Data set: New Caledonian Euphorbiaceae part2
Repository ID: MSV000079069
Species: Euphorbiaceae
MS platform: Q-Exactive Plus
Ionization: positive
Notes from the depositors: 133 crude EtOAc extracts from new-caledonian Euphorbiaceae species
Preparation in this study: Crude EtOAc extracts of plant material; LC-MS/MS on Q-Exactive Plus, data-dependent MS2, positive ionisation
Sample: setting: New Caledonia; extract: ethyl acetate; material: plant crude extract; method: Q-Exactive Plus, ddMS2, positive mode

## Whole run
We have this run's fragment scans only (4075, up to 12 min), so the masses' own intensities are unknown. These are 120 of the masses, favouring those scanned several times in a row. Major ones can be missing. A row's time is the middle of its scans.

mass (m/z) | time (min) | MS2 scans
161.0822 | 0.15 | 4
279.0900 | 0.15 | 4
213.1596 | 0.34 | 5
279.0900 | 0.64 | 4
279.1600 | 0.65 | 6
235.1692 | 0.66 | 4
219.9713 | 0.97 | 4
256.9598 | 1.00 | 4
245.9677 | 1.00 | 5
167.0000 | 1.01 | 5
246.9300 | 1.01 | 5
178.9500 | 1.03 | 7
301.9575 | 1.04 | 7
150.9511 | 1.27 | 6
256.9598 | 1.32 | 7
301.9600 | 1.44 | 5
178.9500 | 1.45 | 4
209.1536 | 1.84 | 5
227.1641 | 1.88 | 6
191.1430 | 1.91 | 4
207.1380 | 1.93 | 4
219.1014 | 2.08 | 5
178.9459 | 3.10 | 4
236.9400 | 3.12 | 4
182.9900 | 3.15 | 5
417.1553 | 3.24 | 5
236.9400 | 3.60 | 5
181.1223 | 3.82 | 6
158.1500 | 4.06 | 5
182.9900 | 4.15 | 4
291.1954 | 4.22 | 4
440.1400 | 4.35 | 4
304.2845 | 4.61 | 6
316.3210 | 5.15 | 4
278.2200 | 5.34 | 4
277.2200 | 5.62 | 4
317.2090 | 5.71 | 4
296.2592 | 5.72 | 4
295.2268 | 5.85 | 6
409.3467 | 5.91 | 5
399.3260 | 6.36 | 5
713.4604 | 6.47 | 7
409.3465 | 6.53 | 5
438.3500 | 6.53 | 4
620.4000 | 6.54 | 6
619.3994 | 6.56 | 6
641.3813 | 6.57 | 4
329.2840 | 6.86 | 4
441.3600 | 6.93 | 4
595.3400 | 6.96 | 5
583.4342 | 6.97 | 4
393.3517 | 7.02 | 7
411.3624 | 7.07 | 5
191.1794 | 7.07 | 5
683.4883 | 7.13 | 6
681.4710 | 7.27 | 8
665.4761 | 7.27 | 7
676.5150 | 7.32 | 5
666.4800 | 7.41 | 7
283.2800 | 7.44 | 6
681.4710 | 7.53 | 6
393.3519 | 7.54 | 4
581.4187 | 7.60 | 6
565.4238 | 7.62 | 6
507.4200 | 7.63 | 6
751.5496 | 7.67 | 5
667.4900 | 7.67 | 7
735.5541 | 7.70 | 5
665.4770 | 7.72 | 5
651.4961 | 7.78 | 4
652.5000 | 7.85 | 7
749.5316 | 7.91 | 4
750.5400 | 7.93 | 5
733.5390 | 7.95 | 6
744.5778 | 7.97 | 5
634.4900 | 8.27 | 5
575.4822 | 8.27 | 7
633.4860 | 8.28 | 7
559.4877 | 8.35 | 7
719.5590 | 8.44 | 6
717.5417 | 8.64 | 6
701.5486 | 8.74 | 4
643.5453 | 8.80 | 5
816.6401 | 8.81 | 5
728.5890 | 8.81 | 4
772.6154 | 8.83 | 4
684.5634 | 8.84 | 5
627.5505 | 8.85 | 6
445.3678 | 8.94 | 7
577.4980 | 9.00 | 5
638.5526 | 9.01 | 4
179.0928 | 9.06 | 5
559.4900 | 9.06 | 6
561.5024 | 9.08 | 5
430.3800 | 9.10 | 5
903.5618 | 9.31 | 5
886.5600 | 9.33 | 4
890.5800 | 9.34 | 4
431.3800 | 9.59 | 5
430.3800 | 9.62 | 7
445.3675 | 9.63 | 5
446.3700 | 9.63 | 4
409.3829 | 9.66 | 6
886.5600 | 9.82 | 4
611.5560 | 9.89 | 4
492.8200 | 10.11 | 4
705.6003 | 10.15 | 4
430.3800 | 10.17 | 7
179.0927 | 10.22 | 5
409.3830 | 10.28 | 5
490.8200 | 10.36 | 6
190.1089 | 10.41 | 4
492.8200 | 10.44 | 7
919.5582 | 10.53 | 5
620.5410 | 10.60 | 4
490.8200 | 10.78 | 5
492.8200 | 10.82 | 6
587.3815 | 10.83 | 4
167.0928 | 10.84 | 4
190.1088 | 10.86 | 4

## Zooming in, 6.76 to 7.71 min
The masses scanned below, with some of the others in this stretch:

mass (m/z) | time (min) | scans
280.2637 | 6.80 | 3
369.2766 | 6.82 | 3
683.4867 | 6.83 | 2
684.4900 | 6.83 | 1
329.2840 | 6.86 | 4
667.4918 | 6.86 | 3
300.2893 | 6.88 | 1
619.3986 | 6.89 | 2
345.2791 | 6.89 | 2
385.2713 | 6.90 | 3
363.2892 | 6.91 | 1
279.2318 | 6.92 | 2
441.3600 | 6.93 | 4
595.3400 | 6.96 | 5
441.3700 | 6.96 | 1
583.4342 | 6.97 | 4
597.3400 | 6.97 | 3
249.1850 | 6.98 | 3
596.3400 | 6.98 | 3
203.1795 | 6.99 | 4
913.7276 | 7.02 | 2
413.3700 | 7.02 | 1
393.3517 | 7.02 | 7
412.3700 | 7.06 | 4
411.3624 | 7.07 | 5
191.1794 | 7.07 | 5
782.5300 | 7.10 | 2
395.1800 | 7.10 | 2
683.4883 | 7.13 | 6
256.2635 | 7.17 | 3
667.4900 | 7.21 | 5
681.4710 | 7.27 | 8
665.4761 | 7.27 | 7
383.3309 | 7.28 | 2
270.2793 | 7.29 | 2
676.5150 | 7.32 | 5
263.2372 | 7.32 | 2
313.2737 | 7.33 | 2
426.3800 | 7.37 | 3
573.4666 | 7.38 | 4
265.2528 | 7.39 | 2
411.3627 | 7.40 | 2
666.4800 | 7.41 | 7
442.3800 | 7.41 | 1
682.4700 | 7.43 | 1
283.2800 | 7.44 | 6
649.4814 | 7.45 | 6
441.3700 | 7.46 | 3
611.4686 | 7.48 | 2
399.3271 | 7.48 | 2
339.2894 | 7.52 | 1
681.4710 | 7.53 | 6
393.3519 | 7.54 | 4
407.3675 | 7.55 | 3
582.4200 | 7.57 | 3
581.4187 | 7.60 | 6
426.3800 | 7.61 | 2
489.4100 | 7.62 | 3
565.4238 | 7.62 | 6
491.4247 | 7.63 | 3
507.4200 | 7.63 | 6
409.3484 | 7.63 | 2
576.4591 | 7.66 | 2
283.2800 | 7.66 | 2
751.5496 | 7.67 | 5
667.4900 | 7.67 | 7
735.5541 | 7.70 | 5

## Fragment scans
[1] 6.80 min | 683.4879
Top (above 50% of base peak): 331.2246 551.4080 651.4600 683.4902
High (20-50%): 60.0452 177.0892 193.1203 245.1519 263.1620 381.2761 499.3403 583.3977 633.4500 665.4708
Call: Fragments with one fitting formula: 60.0452 C2H6NO+. Formula: undetermined. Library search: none.

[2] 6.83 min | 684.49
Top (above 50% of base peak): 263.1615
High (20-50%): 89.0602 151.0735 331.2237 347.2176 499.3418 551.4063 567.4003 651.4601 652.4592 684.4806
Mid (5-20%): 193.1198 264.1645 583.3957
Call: Fragments with one fitting formula: 89.0602 C4H9O2+. Often a marker: 89.0602 (polyethylene glycol unit); isomers are possible. Formula: undetermined. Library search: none.

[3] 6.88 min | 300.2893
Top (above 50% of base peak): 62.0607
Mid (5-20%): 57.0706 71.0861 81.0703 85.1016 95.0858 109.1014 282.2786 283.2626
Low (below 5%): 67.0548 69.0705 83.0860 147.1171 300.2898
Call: Putatively Palmitoylethanolamide (C18H37NO2, [M+H]+): C(CCCCCCCCCCCC)CCC(=O)NCCO Shorthand NAE 16:0. Chain, branch and double-bond positions are not determined.
Peak formulas, by exact mass: 57.0706 = C4H9+; 62.0607 = C2H8NO+; 67.0548 = C5H7+; 69.0705 = C5H9+; 71.0861 = C5H11+; 81.0703 = C6H9+; 83.0860 = C6H11+; 85.1016 = C6H13+; 95.0858 = C7H11+; 109.1014 = C8H13+; 282.2786 = C18H36NO+ (loss of H2O); 283.2626 = C18H35O2+ (loss of NH3); 300.2898 = C18H38NO2+ (precursor)

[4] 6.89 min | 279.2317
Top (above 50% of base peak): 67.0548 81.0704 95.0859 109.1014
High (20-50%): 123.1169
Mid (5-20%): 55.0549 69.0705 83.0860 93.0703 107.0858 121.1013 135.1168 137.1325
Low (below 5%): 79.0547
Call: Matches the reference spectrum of FA 18:2;O: C18H32O3, ion [M+H-H2O]+. Only the carbons, unsaturation and extra oxygens of the chain are known.
Peak formulas, by exact mass: 55.0549 = C4H7+; 67.0548 = C5H7+; 69.0705 = C5H9+; 79.0547 = C6H7+; 81.0704 = C6H9+; 83.0860 = C6H11+; 93.0703 = C7H9+; 95.0859 = C7H11+; 107.0858 = C8H11+; 109.1014 = C8H13+; 123.1169 = C9H15+; 137.1325 = C10H17+

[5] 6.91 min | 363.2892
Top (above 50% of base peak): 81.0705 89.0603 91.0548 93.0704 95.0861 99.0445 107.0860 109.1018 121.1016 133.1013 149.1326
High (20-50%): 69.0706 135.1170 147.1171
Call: Fragments with one fitting formula: 149.1326 C11H17+, 147.1171 C11H15+, 109.1018 C8H13+, 107.0860 C8H11+, 99.0445 C5H7O2+, 95.0861 C7H11+, 93.0704 C7H9+, 91.0548 C7H7+, 89.0603 C4H9O2+, 81.0705 C6H9+, 69.0706 C5H9+. Often a marker: 91.0548 (benzyl or tropylium), 89.0603 (polyethylene glycol unit); isomers are possible. Formula: undetermined. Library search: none.

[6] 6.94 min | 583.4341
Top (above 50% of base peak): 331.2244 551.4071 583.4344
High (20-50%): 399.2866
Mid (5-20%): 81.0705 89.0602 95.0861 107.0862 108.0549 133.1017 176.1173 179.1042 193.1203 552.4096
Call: Fragments with one fitting formula: 107.0862 C8H11+, 95.0861 C7H11+, 89.0602 C4H9O2+, 81.0705 C6H9+. Formula: undetermined. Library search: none.

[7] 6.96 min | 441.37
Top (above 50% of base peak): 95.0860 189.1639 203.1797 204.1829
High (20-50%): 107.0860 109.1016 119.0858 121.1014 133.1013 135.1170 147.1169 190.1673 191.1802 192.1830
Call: Fragments with one fitting formula: 147.1169 C11H15+, 119.0858 C9H11+, 109.1016 C8H13+, 107.0860 C8H11+, 95.0860 C7H11+. Formula: undetermined. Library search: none.

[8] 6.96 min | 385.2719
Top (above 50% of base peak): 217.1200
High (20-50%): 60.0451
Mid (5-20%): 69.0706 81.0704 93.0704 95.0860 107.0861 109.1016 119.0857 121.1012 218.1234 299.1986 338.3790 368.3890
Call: Fragments with one fitting formula: 119.0857 C9H11+, 109.1016 C8H13+, 107.0861 C8H11+, 95.0860 C7H11+, 93.0704 C7H9+, 81.0704 C6H9+, 69.0706 C5H9+, 60.0451 C2H6NO+. Formula: undetermined. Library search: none.

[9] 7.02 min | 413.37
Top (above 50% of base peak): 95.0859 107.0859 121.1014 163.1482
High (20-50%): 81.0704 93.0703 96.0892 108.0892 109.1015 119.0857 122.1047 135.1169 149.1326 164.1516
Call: Fragments with one fitting formula: 163.1482 C12H19+, 149.1326 C11H17+, 119.0857 C9H11+, 109.1015 C8H13+, 107.0859 C8H11+, 95.0859 C7H11+, 93.0703 C7H9+, 81.0704 C6H9+. Formula: undetermined. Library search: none.

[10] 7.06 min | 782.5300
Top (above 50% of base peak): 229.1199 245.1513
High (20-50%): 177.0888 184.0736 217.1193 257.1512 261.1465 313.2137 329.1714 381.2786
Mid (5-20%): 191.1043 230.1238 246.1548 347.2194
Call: Formula: undetermined. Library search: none.

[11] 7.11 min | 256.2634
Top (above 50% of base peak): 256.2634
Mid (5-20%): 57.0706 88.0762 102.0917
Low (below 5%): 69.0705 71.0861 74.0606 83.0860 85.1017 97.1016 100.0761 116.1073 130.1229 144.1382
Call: Level 2: Palmitamide | C16H33NO | [M+H]+ | CCCCCCCCCCCCCCCC(N)=O Shorthand FA 16:0 amide. Chain isomers are possible.
Peak formulas, by exact mass: 57.0706 = C4H9+; 69.0705 = C5H9+; 71.0861 = C5H11+; 74.0606 = C3H8NO+; 83.0860 = C6H11+; 85.1017 = C6H13+; 88.0762 = C4H10NO+; 97.1016 = C7H13+; 100.0761 = C5H10NO+; 102.0917 = C5H12NO+; 116.1073 = C6H14NO+; 130.1229 = C7H16NO+; 144.1382 = C8H18NO+; 256.2634 = C16H34NO+ (precursor)

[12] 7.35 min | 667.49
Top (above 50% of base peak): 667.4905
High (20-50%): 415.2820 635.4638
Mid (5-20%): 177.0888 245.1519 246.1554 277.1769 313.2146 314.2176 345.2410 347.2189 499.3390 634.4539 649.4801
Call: Formula: undetermined. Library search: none.

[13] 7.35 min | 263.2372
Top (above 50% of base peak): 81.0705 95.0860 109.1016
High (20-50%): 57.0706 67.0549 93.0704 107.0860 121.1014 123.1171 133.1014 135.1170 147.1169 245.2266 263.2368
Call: [M+H]+, C18H30O, c1c(C(C)(C)C)cc(C(C)(C)C)c(O)c1C(C)(C)C, 2,4,6-Tri-tert-butylphenol [level 2].
Peak formulas, by exact mass: 57.0706 = C4H9+; 67.0549 = C5H7+; 81.0705 = C6H9+; 93.0704 = C7H9+; 95.0860 = C7H11+; 107.0860 = C8H11+; 109.1016 = C8H13+; 123.1171 = C9H15+; 147.1169 = C11H15+; 245.2266 = C18H29+ (loss of H2O); 263.2368 = C18H31O+ (precursor)

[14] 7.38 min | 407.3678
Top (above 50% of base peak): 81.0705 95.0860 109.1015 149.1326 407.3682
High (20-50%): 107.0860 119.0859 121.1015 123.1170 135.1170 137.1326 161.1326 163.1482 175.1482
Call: Fragments with one fitting formula: 163.1482 C12H19+, 161.1326 C12H17+, 149.1326 C11H17+, 137.1326 C10H17+, 123.1170 C9H15+, 119.0859 C9H11+, 109.1015 C8H13+, 107.0860 C8H11+, 95.0860 C7H11+, 81.0705 C6H9+. Formula: undetermined. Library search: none.

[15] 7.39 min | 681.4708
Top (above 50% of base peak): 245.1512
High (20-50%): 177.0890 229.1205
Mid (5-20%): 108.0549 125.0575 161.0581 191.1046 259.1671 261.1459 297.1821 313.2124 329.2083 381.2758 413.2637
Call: Formula: undetermined. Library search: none.

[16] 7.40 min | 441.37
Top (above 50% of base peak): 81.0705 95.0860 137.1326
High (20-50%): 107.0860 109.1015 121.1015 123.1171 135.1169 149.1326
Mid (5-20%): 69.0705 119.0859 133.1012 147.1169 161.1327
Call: Fragments with one fitting formula: 161.1327 C12H17+, 149.1326 C11H17+, 147.1169 C11H15+, 137.1326 C10H17+, 123.1171 C9H15+, 119.0859 C9H11+, 109.1015 C8H13+, 107.0860 C8H11+, 95.0860 C7H11+, 81.0705 C6H9+, 69.0705 C5H9+. Formula: undetermined. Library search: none.

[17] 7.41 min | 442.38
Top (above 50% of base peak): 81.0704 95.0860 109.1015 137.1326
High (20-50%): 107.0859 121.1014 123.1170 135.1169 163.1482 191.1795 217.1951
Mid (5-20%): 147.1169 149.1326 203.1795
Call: Fragments with one fitting formula: 163.1482 C12H19+, 149.1326 C11H17+, 147.1169 C11H15+, 137.1326 C10H17+, 123.1170 C9H15+, 109.1015 C8H13+, 107.0859 C8H11+, 95.0860 C7H11+, 81.0704 C6H9+. Formula: undetermined. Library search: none.

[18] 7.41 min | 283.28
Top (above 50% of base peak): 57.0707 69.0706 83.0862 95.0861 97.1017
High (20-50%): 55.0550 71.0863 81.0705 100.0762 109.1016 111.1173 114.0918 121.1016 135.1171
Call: Fragments with one fitting formula: 83.0862 C6H11+, 81.0705 C6H9+, 71.0863 C5H11+, 69.0706 C5H9+. Formula: undetermined. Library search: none.

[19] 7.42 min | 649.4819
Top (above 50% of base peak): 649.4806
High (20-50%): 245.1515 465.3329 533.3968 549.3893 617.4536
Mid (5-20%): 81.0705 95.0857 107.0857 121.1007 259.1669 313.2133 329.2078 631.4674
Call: Fragments with one fitting formula: 107.0857 C8H11+, 95.0857 C7H11+, 81.0705 C6H9+. Formula: undetermined. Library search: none.

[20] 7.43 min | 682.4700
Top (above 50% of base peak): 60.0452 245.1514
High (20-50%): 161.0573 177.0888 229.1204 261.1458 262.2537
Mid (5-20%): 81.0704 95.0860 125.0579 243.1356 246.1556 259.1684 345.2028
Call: Fragments with one fitting formula: 95.0860 C7H11+, 81.0704 C6H9+, 60.0452 C2H6NO+. Formula: undetermined. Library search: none.

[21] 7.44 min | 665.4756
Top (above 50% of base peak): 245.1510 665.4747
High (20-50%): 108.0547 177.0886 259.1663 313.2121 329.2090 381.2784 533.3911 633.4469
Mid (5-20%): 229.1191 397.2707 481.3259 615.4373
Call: Formula: undetermined. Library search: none.

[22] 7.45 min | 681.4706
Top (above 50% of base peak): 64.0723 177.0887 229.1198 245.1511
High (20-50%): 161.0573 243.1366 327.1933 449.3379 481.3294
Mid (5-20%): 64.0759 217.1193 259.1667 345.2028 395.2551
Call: Formula: undetermined. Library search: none.

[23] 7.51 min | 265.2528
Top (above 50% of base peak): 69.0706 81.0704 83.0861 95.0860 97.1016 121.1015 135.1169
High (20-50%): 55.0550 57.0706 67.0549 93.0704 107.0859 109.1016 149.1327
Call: FA 18:1, C18H34O2, [M+H-H2O]+ (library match). Double-bond position and branching are not determined.
Peak formulas, by exact mass: 55.0550 = C4H7+; 57.0706 = C4H9+; 67.0549 = C5H7+; 69.0706 = C5H9+; 81.0704 = C6H9+; 83.0861 = C6H11+; 93.0704 = C7H9+; 95.0860 = C7H11+; 97.1016 = C7H13+; 107.0859 = C8H11+; 109.1016 = C8H13+; 149.1327 = C11H17+

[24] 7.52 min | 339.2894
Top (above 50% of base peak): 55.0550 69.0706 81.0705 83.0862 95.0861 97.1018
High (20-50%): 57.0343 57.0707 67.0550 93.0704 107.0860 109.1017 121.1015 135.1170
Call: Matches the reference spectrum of MG 18:1: C21H40O4, ion [M+H-H2O]+. Double-bond position and branching are not determined.
Peak formulas, by exact mass: 55.0550 = C4H7+; 57.0343 = C3H5O+; 57.0707 = C4H9+; 67.0550 = C5H7+; 69.0706 = C5H9+; 81.0705 = C6H9+; 83.0862 = C6H11+; 93.0704 = C7H9+; 95.0861 = C7H11+; 97.1018 = C7H13+; 107.0860 = C8H11+; 109.1017 = C8H13+

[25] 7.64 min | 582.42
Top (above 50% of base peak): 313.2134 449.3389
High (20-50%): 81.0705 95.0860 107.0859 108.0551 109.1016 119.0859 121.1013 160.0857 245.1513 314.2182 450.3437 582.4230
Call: Fragments with one fitting formula: 119.0859 C9H11+, 109.1016 C8H13+, 107.0859 C8H11+, 95.0860 C7H11+, 81.0705 C6H9+. Formula: undetermined. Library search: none.

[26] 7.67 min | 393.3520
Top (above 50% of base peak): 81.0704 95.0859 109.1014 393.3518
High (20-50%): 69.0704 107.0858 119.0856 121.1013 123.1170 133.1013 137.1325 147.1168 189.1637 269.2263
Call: Fragments with one fitting formula: 147.1168 C11H15+, 137.1325 C10H17+, 123.1170 C9H15+, 119.0856 C9H11+, 109.1014 C8H13+, 107.0858 C8H11+, 95.0859 C7H11+, 81.0704 C6H9+, 69.0704 C5H9+. Formula: undetermined. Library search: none.

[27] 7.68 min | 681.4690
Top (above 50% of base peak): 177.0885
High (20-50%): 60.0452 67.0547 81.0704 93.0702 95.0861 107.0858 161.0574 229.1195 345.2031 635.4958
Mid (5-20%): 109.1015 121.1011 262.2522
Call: Fragments with one fitting formula: 109.1015 C8H13+, 107.0858 C8H11+, 95.0861 C7H11+, 93.0702 C7H9+, 81.0704 C6H9+, 67.0547 C5H7+, 60.0452 C2H6NO+. Formula: undetermined. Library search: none.

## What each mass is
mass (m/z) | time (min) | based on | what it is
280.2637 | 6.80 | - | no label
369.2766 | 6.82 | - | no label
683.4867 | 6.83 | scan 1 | no label
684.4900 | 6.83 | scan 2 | no label
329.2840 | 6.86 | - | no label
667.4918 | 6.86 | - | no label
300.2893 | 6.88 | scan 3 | putatively Palmitoylethanolamide or an isomer, C18H37NO2 [M+H]+
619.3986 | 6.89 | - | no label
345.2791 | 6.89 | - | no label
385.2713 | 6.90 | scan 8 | no label
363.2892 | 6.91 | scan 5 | no label
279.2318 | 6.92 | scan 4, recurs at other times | putatively FA 18:2;O, C18H32O3 [M+H-H2O]+ (perhaps background, or a peak's tail)
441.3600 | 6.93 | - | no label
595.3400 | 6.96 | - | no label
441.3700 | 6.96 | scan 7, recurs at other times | no label (perhaps background, or a peak's tail)
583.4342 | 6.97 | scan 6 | no label
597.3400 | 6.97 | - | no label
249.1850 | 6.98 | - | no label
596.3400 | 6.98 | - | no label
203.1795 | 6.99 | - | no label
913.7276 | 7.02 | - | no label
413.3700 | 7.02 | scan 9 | no label
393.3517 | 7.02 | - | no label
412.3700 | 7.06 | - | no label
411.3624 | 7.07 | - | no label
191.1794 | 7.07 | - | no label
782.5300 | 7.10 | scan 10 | no label
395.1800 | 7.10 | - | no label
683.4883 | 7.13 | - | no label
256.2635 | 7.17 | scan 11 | putatively Palmitamide or an isomer, C16H33NO [M+H]+, usually a lab contaminant
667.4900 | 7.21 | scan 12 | no label
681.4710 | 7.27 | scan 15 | no label
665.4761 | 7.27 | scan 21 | no label
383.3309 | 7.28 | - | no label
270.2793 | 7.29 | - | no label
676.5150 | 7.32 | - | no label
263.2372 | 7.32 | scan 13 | putatively 2,4,6-Tri-tert-butylphenol, C18H30O [M+H]+, usually a lab contaminant
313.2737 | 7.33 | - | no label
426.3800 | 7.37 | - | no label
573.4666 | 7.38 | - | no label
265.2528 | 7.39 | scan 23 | putatively FA 18:1, C18H34O2 [M+H-H2O]+
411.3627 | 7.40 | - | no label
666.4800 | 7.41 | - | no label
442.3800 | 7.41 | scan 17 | no label
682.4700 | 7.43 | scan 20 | no label
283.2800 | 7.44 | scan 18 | no label
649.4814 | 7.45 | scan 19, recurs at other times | no label (perhaps background, or a peak's tail)
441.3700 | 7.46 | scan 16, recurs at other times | no label (perhaps background, or a peak's tail)
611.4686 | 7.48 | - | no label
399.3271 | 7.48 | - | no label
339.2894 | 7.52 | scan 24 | putatively MG 18:1, C21H40O4 [M+H-H2O]+
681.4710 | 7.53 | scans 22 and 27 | no label
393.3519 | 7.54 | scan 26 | no label
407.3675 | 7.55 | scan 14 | no label
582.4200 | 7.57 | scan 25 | no label
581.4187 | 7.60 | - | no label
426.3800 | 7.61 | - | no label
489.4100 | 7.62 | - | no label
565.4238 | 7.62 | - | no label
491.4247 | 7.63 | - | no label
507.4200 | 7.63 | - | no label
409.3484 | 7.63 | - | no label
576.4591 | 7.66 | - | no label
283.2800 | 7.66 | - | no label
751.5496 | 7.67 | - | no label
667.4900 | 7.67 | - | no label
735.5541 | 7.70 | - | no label